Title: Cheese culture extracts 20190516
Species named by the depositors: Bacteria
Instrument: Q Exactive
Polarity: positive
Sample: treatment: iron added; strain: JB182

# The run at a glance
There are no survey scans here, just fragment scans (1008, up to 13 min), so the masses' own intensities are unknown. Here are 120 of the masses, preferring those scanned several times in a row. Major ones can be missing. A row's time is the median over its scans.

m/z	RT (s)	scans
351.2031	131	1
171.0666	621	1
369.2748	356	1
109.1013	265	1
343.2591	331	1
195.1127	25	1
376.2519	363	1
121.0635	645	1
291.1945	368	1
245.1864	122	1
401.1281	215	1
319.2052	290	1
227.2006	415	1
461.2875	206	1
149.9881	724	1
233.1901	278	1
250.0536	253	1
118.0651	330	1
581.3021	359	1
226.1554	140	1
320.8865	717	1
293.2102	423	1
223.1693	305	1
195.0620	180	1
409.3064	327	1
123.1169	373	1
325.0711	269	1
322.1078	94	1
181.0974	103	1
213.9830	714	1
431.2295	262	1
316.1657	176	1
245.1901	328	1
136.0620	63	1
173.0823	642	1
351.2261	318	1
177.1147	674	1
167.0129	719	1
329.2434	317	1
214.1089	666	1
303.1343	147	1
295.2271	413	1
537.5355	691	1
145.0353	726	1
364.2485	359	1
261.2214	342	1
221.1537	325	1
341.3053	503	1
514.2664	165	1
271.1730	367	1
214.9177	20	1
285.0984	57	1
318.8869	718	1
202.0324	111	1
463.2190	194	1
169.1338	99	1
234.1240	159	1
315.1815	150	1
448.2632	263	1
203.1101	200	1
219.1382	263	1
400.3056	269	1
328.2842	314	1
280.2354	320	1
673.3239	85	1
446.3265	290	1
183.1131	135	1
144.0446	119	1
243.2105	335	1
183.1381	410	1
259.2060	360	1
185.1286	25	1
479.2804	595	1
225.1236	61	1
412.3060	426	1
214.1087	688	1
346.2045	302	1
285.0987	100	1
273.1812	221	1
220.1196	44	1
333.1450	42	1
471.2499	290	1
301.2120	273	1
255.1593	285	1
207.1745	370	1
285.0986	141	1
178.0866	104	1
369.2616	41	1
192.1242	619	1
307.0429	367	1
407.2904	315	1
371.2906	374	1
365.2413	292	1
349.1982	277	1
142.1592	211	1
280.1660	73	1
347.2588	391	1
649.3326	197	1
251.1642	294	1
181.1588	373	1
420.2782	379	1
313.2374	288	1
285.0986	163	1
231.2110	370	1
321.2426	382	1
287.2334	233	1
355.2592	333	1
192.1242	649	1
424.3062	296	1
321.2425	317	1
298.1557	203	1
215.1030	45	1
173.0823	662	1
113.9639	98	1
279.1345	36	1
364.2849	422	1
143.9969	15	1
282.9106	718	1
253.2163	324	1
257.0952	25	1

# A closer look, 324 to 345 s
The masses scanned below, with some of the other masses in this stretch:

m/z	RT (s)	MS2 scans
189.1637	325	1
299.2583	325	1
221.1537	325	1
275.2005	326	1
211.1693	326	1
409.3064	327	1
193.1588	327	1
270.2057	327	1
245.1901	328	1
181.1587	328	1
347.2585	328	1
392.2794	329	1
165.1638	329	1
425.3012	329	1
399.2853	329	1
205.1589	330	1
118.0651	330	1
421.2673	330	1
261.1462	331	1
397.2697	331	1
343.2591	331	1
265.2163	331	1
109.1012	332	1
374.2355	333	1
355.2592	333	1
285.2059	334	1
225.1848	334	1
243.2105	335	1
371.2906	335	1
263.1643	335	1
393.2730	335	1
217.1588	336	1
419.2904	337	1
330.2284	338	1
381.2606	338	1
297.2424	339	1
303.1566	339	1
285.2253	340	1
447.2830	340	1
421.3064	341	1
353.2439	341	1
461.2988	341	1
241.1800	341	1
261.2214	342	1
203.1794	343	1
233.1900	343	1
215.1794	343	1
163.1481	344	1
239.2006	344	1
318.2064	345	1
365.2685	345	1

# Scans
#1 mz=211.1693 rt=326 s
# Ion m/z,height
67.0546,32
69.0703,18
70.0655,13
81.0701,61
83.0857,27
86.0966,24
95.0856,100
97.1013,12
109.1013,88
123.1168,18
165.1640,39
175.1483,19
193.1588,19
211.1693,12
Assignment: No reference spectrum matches. No formula scored well. Neutral losses: H2O to 193.1588, 2 H2O to 175.1483, CH2O2 to 165.1640. Low-mass fragments fit 165.1640 C12H21+, 123.1168 C9H15+, 109.1013 C8H13+, 97.1013 C7H13+, 95.0856 C7H11+, 83.0857 C6H11+, 81.0701 C6H9+, 69.0703 C5H9+, 67.0546 C5H7+.

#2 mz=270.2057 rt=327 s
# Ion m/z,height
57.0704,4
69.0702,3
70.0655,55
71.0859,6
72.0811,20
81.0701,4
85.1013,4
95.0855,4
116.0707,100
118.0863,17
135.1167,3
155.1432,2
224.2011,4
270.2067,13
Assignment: C15H28NO3+; most likely C15H27NO3 as [M+H]+. No structure assigned. Estimated probability 0.77. Class: Carboxylic acids and derivatives.
Peaks: 70.0655 C4H8N+ | 71.0859 C5H11+ | 72.0811 C4H10N+ | 116.0707 C5H10NO2+ | 118.0863 C5H12NO2+ | 224.2011 C14H26NO+ loss of CH2O2 | 270.2067 C15H28NO3+ precursor

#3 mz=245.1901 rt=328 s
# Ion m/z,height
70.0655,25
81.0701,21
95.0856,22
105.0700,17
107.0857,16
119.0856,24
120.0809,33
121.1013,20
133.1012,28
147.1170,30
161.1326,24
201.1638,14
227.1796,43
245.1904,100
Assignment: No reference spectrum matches. No formula scored well. Neutral losses: H2O to 227.1796. Low-mass fragments fit 161.1326 C12H17+, 147.1170 C11H15+, 133.1012 C10H13+, 121.1013 C9H13+, 119.0856 C9H11+, 107.0857 C8H11+, 105.0700 C8H9+, 95.0856 C7H11+, 81.0701 C6H9+.

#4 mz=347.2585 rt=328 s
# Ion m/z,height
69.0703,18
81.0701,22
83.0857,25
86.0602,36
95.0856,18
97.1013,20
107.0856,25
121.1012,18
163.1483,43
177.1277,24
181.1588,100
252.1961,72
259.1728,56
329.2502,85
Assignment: Ion formula probably C22H35O3+. Estimated probability 0.88.
Peaks: 69.0703 C5H9+ | 81.0701 C6H9+ | 83.0857 C6H11+ | 95.0856 C7H11+ | 97.1013 C7H13+ | 107.0856 C8H11+ | 121.1012 C9H13+ | 163.1483 C12H19+ | 177.1277 C12H17O+ | 181.1588 C12H21O+

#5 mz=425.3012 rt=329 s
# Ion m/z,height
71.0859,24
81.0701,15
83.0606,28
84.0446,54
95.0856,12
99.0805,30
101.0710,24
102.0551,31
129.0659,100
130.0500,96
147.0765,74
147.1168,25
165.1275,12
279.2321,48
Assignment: C23H41N2O5+; most likely C23H40N2O5 as [M+H]+. No structure assigned. Estimated probability 0.87. Class: Carboxylic acids and derivatives.
Peaks: 71.0859 C5H11+ | 81.0701 C6H9+ | 83.0606 C4H7N2+ | 84.0446 C4H6NO+ | 95.0856 C7H11+ | 99.0805 C6H11O+ | 101.0710 C4H9N2O+ | 102.0551 C4H8NO2+ | 129.0659 C5H9N2O2+ | 130.0500 C5H8NO3+ | 147.0765 C5H11N2O3+ | 147.1168 C11H15+ | 165.1275 C11H17O+ | 279.2321 C18H31O2+

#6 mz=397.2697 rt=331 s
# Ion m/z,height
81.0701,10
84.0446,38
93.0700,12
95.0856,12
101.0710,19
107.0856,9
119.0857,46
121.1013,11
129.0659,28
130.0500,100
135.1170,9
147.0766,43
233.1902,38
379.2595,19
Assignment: C21H37N2O5+; most likely C21H36N2O5 as [M+H]+. No structure assigned. Estimated probability 0.74. Class: Carboxylic acids and derivatives.
Peaks: 81.0701 C6H9+ | 84.0446 C4H6NO+ | 93.0700 C7H9+ | 95.0856 C7H11+ | 101.0710 C4H9N2O+ | 107.0856 C8H11+ | 119.0857 C9H11+ | 121.1013 C9H13+ | 129.0659 C5H9N2O2+ | 130.0500 C5H8NO3+ | 135.1170 C10H15+ | 147.0766 C5H11N2O3+ | 233.1902 C16H25O+ | 379.2595 C21H35N2O4+ loss of H2O

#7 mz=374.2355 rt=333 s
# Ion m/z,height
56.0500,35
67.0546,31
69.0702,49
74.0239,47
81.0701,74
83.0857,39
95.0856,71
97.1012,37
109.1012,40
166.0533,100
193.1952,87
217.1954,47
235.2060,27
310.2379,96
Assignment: Formula only (level 4): ion C19H36NO4S+; adduct uncertain.
Peaks: 56.0500 C3H6N+ | 67.0546 C5H7+ | 69.0702 C5H9+ | 74.0239 C2H4NO2+ | 81.0701 C6H9+ | 83.0857 C6H11+ | 95.0856 C7H11+ | 97.1012 C7H13+ | 109.1012 C8H13+ | 166.0533 C5H12NO3S+ | 193.1952 C14H25+ | 217.1954 C16H25+ | 235.2060 C16H27O+ | 310.2379 C18H32NO3+ loss of CH4OS

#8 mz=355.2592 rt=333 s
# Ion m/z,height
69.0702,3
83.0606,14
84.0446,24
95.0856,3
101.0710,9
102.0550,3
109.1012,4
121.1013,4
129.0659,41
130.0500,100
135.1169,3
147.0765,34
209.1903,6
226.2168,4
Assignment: C19H35N2O4+; most likely C19H34N2O4 as [M+H]+. No structure assigned. Estimated probability 0.97. Class: Carboxylic acids and derivatives.
Peaks: 83.0606 C4H7N2+ | 84.0446 C4H6NO+ | 101.0710 C4H9N2O+ | 121.1013 C9H13+ | 129.0659 C5H9N2O2+ | 130.0500 C5H8NO3+ | 147.0765 C5H11N2O3+ | 209.1903 C14H25O+

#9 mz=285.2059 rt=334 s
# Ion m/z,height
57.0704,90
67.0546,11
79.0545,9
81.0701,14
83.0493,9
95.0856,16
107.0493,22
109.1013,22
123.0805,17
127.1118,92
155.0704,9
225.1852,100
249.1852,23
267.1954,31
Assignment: The ion is C16H29O4+. Estimated probability 0.99.
Peaks: 57.0704 C4H9+ | 67.0546 C5H7+ | 79.0545 C6H7+ | 81.0701 C6H9+ | 83.0493 C5H7O+ | 95.0856 C7H11+ | 107.0493 C7H7O+ | 109.1013 C8H13+ | 123.0805 C8H11O+ | 127.1118 C8H15O+ | 155.0704 C8H11O3+ | 225.1852 C14H25O2+ loss of C2H4O2 | 249.1852 C16H25O2+ loss of 2 H2O | 267.1954 C16H27O3+ loss of H2O

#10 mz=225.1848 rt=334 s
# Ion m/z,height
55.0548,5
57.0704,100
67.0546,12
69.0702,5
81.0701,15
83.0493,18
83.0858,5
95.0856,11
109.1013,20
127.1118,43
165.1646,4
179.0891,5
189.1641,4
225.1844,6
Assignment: The ion is C14H25O2+. Estimated probability 1.00.
Peaks: 55.0548 C4H7+ | 57.0704 C4H9+ | 67.0546 C5H7+ | 69.0702 C5H9+ | 81.0701 C6H9+ | 83.0493 C5H7O+ | 83.0858 C6H11+ | 95.0856 C7H11+ | 109.1013 C8H13+ | 127.1118 C8H15O+ loss of C6H10O | 165.1646 C12H21+ loss of C2H4O2 | 189.1641 C14H21+ loss of 2 H2O | 225.1844 C14H25O2+ precursor

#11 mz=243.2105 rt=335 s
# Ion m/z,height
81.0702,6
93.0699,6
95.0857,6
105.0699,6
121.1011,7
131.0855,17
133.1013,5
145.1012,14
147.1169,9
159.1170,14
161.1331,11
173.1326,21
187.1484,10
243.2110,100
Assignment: The ion is C18H27+. Estimated probability 1.00.
Peaks: 81.0702 C6H9+ | 93.0699 C7H9+ | 95.0857 C7H11+ | 105.0699 C8H9+ | 121.1011 C9H13+ | 131.0855 C10H11+ | 133.1013 C10H13+ | 145.1012 C11H13+ loss of C7H14 | 147.1169 C11H15+ loss of C7H12 | 159.1170 C12H15+ loss of C6H12 | 161.1331 C12H17+ loss of C6H10 | 173.1326 C13H17+ loss of C5H10 | 187.1484 C14H19+ loss of C4H8 | 243.2110 C18H27+ precursor

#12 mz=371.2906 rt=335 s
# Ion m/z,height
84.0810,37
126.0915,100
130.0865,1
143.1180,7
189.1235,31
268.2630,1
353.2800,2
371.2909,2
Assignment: C20H39N2O4+; most likely C20H38N2O4 as [M+H]+. No structure assigned. Estimated probability 0.99. Class: Carboxylic acids and derivatives.
Ranked candidates for C20H38N2O4 [M+H]+: 2-acetamido-6-(dodecanoylamino)hexanoic acid, CCCCCCCCCCCC(=O)NCCCCC(NC(C)=O)C(=O)O, p=0.35 | CCCCCCCCCCCC(=O)NC(CCCCNC(C)=O)C(=O)O (in silico), p=0.15 | none of these, p=0.50
Peaks: 84.0810 C5H10N+ | 126.0915 C7H12NO+ | 143.1180 C7H15N2O+ | 189.1235 C8H17N2O3+ | 371.2909 C20H39N2O4+ precursor

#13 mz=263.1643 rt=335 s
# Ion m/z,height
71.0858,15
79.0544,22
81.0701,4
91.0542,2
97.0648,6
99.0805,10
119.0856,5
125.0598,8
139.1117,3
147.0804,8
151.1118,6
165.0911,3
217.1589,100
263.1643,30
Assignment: The ion is C16H23O3+. Estimated probability 0.99.
Peaks: 71.0858 C5H11+ | 79.0544 C6H7+ | 81.0701 C6H9+ | 97.0648 C6H9O+ | 99.0805 C6H11O+ | 119.0856 C9H11+ | 125.0598 C7H9O2+ | 147.0804 C10H11O+ | 151.1118 C10H15O+ | 217.1589 C15H21O+ loss of CH2O2 | 263.1643 C16H23O3+ precursor

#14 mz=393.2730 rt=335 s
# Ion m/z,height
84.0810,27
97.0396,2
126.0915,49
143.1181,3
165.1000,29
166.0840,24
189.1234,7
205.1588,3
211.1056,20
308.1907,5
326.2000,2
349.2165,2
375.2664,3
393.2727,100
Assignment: Comes out with scan 12, and together they fit one molecule, C20H38N2O4, as [M+H]+ there and [M+Na]+ here. So this ion is probably C20H38N2NaO4+.
Ranked candidates for C20H38N2O4 [M+Na]+: CCCCCCCCCCCC(=O)NC(CCCCNC(C)=O)C(=O)O (in silico), p=0.21 | none of these, p=0.79
Peaks: 84.0810 C5H10N+ | 126.0915 C7H12NO+ | 143.1181 C7H15N2O+ | 165.1000 C7H14N2NaO+ | 166.0840 C7H13NNaO2+ | 189.1234 C8H17N2O3+ | 205.1588 C14H21O+ | 211.1056 C8H16N2NaO3+ | 393.2727 C20H38N2NaO4+ precursor

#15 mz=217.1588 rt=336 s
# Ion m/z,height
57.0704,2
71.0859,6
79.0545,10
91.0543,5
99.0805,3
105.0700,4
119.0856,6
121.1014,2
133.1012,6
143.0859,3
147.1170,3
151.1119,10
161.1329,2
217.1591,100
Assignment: The ion is C15H21O+. Estimated probability 1.00.
Peaks: 57.0704 C4H9+ | 71.0859 C5H11+ | 79.0545 C6H7+ | 91.0543 C7H7+ | 99.0805 C6H11O+ | 105.0700 C8H9+ | 119.0856 C9H11+ loss of C6H10O | 121.1014 C9H13+ loss of C6H8O | 133.1012 C10H13+ loss of C5H8O | 143.0859 C11H11+ loss of C4H10O | 147.1170 C11H15+ loss of C4H6O | 151.1119 C10H15O+ loss of C5H6 | 161.1329 C12H17+ loss of C3H4O | 217.1591 C15H21O+ precursor

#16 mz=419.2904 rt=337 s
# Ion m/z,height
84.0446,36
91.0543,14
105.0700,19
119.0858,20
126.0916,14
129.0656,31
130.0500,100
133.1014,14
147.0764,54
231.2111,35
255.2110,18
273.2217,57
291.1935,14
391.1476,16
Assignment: C24H39N2O4+; most likely C24H38N2O4 as [M+H]+. No structure assigned. Estimated probability 0.84. Class: Carboxylic acids and derivatives.
Peaks: 84.0446 C4H6NO+ | 91.0543 C7H7+ | 105.0700 C8H9+ | 119.0858 C9H11+ | 126.0916 C7H12NO+ | 129.0656 C5H9N2O2+ | 130.0500 C5H8NO3+ | 133.1014 C10H13+ | 147.0764 C5H11N2O3+ | 231.2111 C17H27+ | 255.2110 C19H27+ | 273.2217 C19H29O+

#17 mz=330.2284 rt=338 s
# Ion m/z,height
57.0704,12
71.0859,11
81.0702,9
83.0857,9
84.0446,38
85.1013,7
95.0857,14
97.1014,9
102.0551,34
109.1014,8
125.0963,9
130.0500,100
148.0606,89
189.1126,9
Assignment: [M+H]+ of glutamate dodecanoic acid (C17H31NO5); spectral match. CCCCCCCCCCCC(=O)NC(CCC(=O)O)C(=O)O Branching and double-bond position are not determined by this spectrum.
Peaks: 57.0704 C4H9+ | 71.0859 C5H11+ | 81.0702 C6H9+ | 83.0857 C6H11+ | 84.0446 C4H6NO+ | 85.1013 C6H13+ | 95.0857 C7H11+ | 97.1014 C7H13+ | 102.0551 C4H8NO2+ | 109.1014 C8H13+ | 130.0500 C5H8NO3+ | 148.0606 C5H10NO4+

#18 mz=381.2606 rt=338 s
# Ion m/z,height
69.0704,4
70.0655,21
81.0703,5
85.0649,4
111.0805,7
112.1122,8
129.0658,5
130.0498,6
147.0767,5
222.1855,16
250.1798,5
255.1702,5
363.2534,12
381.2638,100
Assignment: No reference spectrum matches. No formula scored well. Low-mass fragments fit 147.0767 C5H11N2O3+, 130.0498 C5H8NO3+, 129.0658 C5H9N2O2+, 112.1122 C7H14N+, 111.0805 C7H11O+, 85.0649 C5H9O+, 81.0703 C6H9+, 70.0655 C4H8N+, 69.0704 C5H9+. Possible markers: 70.0655 (proline immonium).

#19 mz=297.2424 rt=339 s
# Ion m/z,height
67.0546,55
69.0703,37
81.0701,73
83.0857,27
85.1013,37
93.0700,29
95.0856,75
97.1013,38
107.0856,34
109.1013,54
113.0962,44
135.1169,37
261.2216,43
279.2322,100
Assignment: The ion is C18H33O3+. Estimated probability 1.00.
Peaks: 67.0546 C5H7+ | 69.0703 C5H9+ | 81.0701 C6H9+ | 83.0857 C6H11+ | 85.1013 C6H13+ | 93.0700 C7H9+ | 95.0856 C7H11+ | 97.1013 C7H13+ | 107.0856 C8H11+ | 109.1013 C8H13+ | 113.0962 C7H13O+ | 135.1169 C10H15+ | 261.2216 C18H29O+ loss of 2 H2O | 279.2322 C18H31O2+ loss of H2O

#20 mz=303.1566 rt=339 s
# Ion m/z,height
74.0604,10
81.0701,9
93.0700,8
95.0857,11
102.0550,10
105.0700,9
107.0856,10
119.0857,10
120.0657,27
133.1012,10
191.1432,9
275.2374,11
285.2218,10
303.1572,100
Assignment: Ion formula probably C16H24NaO4+. Another ion of the same compound would help confirm this. Estimated probability 0.82.
Peaks: 81.0701 C6H9+ | 93.0700 C7H9+ | 95.0857 C7H11+ | 105.0700 C8H9+ | 107.0856 C8H11+ | 119.0857 C9H11+ | 133.1012 C10H13+ | 191.1432 C13H19O+ | 303.1572 C16H24NaO4+ precursor

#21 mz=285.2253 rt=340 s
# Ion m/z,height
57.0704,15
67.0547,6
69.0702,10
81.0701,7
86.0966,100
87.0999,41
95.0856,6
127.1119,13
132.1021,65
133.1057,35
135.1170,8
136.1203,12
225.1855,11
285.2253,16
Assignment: Ion formula probably C16H30NO3+. What was isolated is the M+1 isotope of that ion. Estimated probability 0.63.

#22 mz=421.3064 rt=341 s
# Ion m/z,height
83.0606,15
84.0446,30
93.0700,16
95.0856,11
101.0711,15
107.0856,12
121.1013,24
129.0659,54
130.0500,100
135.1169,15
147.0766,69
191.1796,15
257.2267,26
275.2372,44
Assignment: C24H41N2O4+; most likely C24H40N2O4 as [M+H]+. No structure assigned. Estimated probability 0.76. Class: Carboxylic acids and derivatives.
Peaks: 83.0606 C4H7N2+ | 84.0446 C4H6NO+ | 93.0700 C7H9+ | 95.0856 C7H11+ | 101.0711 C4H9N2O+ | 107.0856 C8H11+ | 121.1013 C9H13+ | 129.0659 C5H9N2O2+ | 130.0500 C5H8NO3+ | 135.1169 C10H15+ | 147.0766 C5H11N2O3+ | 191.1796 C14H23+ | 257.2267 C19H29+ | 275.2372 C19H31O+

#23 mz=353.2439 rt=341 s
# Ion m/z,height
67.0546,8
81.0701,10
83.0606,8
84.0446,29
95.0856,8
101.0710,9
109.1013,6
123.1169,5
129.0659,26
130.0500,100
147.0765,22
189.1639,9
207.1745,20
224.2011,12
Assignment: C19H33N2O4+; most likely C19H32N2O4 as [M+H]+. No structure assigned. Estimated probability 0.76. Class: Carboxylic acids and derivatives.
Peaks: 67.0546 C5H7+ | 81.0701 C6H9+ | 83.0606 C4H7N2+ | 84.0446 C4H6NO+ | 95.0856 C7H11+ | 101.0710 C4H9N2O+ | 109.1013 C8H13+ | 123.1169 C9H15+ | 129.0659 C5H9N2O2+ | 130.0500 C5H8NO3+ | 147.0765 C5H11N2O3+ | 189.1639 C14H21+ | 207.1745 C14H23O+ | 224.2011 C14H26NO+

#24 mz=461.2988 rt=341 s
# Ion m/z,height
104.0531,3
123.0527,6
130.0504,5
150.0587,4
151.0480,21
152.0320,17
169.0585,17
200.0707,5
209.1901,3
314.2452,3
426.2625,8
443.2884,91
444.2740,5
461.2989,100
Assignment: C24H42N2NaO5+; most likely C24H42N2O5 as [M+Na]+. No structure assigned. Estimated probability 0.95. Class: Carboxylic acids and derivatives.
Peaks: 123.0527 C4H8N2NaO+ | 130.0504 C5H8NO3+ | 151.0480 C5H8N2NaO2+ | 152.0320 C5H7NNaO3+ | 169.0585 C5H10N2NaO3+ | 200.0707 C12H10NO2+ | 443.2884 C24H40N2NaO4+ loss of H2O | 444.2740 C24H39NNaO5+ loss of NH3 | 461.2989 C24H42N2NaO5+ precursor

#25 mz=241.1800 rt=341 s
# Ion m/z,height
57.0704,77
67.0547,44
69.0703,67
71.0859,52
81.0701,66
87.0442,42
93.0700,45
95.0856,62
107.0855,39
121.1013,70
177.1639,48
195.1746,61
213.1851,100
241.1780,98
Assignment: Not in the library, but it fragments like FA 14:1 offset by +13.9793 = +O -H2. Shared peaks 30, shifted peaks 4. Formula C14H24O3, [M+H]+. The scaffold is a hypothesis.
Peaks: 57.0704 C4H9+ | 67.0547 C5H7+ | 69.0703 C5H9+ | 71.0859 C5H11+ | 81.0701 C6H9+ | 87.0442 C4H7O2+ | 93.0700 C7H9+ | 95.0856 C7H11+ | 107.0855 C8H11+ | 121.1013 C9H13+ | 241.1780 C14H25O3+ precursor

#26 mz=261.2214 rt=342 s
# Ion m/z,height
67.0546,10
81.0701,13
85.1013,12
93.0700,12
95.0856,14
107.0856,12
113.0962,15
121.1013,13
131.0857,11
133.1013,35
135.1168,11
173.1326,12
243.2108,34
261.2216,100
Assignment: The ion is C18H29O+. Estimated probability 1.00.
Peaks: 67.0546 C5H7+ | 81.0701 C6H9+ | 85.1013 C6H13+ | 93.0700 C7H9+ | 95.0856 C7H11+ | 107.0856 C8H11+ | 113.0962 C7H13O+ | 121.1013 C9H13+ | 131.0857 C10H11+ | 133.1013 C10H13+ | 135.1168 C10H15+ | 173.1326 C13H17+ loss of C5H12O | 243.2108 C18H27+ loss of H2O | 261.2216 C18H29O+ precursor

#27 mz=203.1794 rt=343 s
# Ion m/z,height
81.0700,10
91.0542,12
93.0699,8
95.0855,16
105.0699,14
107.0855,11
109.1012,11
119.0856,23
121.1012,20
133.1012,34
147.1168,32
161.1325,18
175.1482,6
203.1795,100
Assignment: The ion is C15H23+. Estimated probability 1.00.
Peaks: 81.0700 C6H9+ | 91.0542 C7H7+ | 93.0699 C7H9+ | 95.0855 C7H11+ | 105.0699 C8H9+ loss of C7H14 | 107.0855 C8H11+ loss of C7H12 | 109.1012 C8H13+ loss of C7H10 | 119.0856 C9H11+ loss of C6H12 | 121.1012 C9H13+ loss of C6H10 | 133.1012 C10H13+ loss of C5H10 | 147.1168 C11H15+ loss of C4H8 | 161.1325 C12H17+ loss of C3H6 | 175.1482 C13H19+ loss of C2H4 | 203.1795 C15H23+ precursor

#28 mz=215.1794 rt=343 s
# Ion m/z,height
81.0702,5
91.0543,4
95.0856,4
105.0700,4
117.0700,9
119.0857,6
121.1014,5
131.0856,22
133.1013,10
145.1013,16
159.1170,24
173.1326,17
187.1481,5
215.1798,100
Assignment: The ion is C16H23+. Estimated probability 1.00.
Peaks: 81.0702 C6H9+ | 91.0543 C7H7+ | 95.0856 C7H11+ | 105.0700 C8H9+ | 117.0700 C9H9+ loss of C7H14 | 119.0857 C9H11+ loss of C7H12 | 121.1014 C9H13+ loss of C7H10 | 131.0856 C10H11+ loss of C6H12 | 133.1013 C10H13+ loss of C6H10 | 145.1013 C11H13+ loss of C5H10 | 159.1170 C12H15+ loss of C4H8 | 173.1326 C13H17+ loss of C3H6 | 187.1481 C14H19+ loss of C2H4 | 215.1798 C16H23+ precursor

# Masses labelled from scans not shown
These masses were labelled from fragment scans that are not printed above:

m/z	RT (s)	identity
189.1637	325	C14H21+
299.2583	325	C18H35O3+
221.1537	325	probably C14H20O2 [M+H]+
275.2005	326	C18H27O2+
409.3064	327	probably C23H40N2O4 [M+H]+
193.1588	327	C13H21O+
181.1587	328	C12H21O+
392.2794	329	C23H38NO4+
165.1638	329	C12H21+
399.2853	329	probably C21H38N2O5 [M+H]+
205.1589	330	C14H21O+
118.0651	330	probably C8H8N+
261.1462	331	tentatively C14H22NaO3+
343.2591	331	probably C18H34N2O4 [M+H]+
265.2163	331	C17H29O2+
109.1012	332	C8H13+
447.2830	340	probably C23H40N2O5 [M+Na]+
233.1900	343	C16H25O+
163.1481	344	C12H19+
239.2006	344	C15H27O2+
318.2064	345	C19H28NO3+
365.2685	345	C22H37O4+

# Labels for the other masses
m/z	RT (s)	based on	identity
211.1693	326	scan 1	unknown
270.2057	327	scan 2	probably C15H27NO3 [M+H]+
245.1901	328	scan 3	unknown
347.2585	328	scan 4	tentatively C22H35O3+
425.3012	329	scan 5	probably C23H40N2O5 [M+H]+
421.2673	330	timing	probably [M+Na]+ of the molecule that gives 399.2853 (C21H38N2O5)
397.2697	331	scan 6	probably C21H36N2O5 [M+H]+
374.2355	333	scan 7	C19H36NO4S+
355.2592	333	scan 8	probably C19H34N2O4 [M+H]+
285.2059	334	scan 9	C16H29O4+
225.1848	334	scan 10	C14H25O2+
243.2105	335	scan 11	C18H27+
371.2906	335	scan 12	probably C20H38N2O4 [M+H]+
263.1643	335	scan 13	C16H23O3+
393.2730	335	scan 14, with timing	probably [M+Na]+ of the molecule that gives 371.2906 (C20H38N2O4)
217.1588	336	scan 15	C15H21O+
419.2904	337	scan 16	probably C24H38N2O4 [M+H]+
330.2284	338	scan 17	putatively glutamate dodecanoic acid or an isomer, C17H31NO5 [M+H]+
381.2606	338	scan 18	unknown
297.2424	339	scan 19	C18H33O3+
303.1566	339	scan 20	tentatively C16H24NaO4+
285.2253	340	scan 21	perhaps an isotope peak of C16H30NO3+
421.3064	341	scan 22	probably C24H40N2O4 [M+H]+
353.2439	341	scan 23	probably C19H32N2O4 [M+H]+
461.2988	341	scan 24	probably C24H42N2O5 [M+Na]+
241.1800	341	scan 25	probably C14H24O3 [M+H]+
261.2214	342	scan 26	C18H29O+
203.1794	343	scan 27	C15H23+
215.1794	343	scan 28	C16H23+

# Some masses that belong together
- At 329 s, 2 masses probably come from one molecule, C21H38N2O5: 399.2853 [M+H]+ and 421.2673 [M+Na]+.
- At 335 s, 2 masses probably come from one molecule, C20H38N2O4: 371.2906 [M+H]+ and 393.2730 [M+Na]+.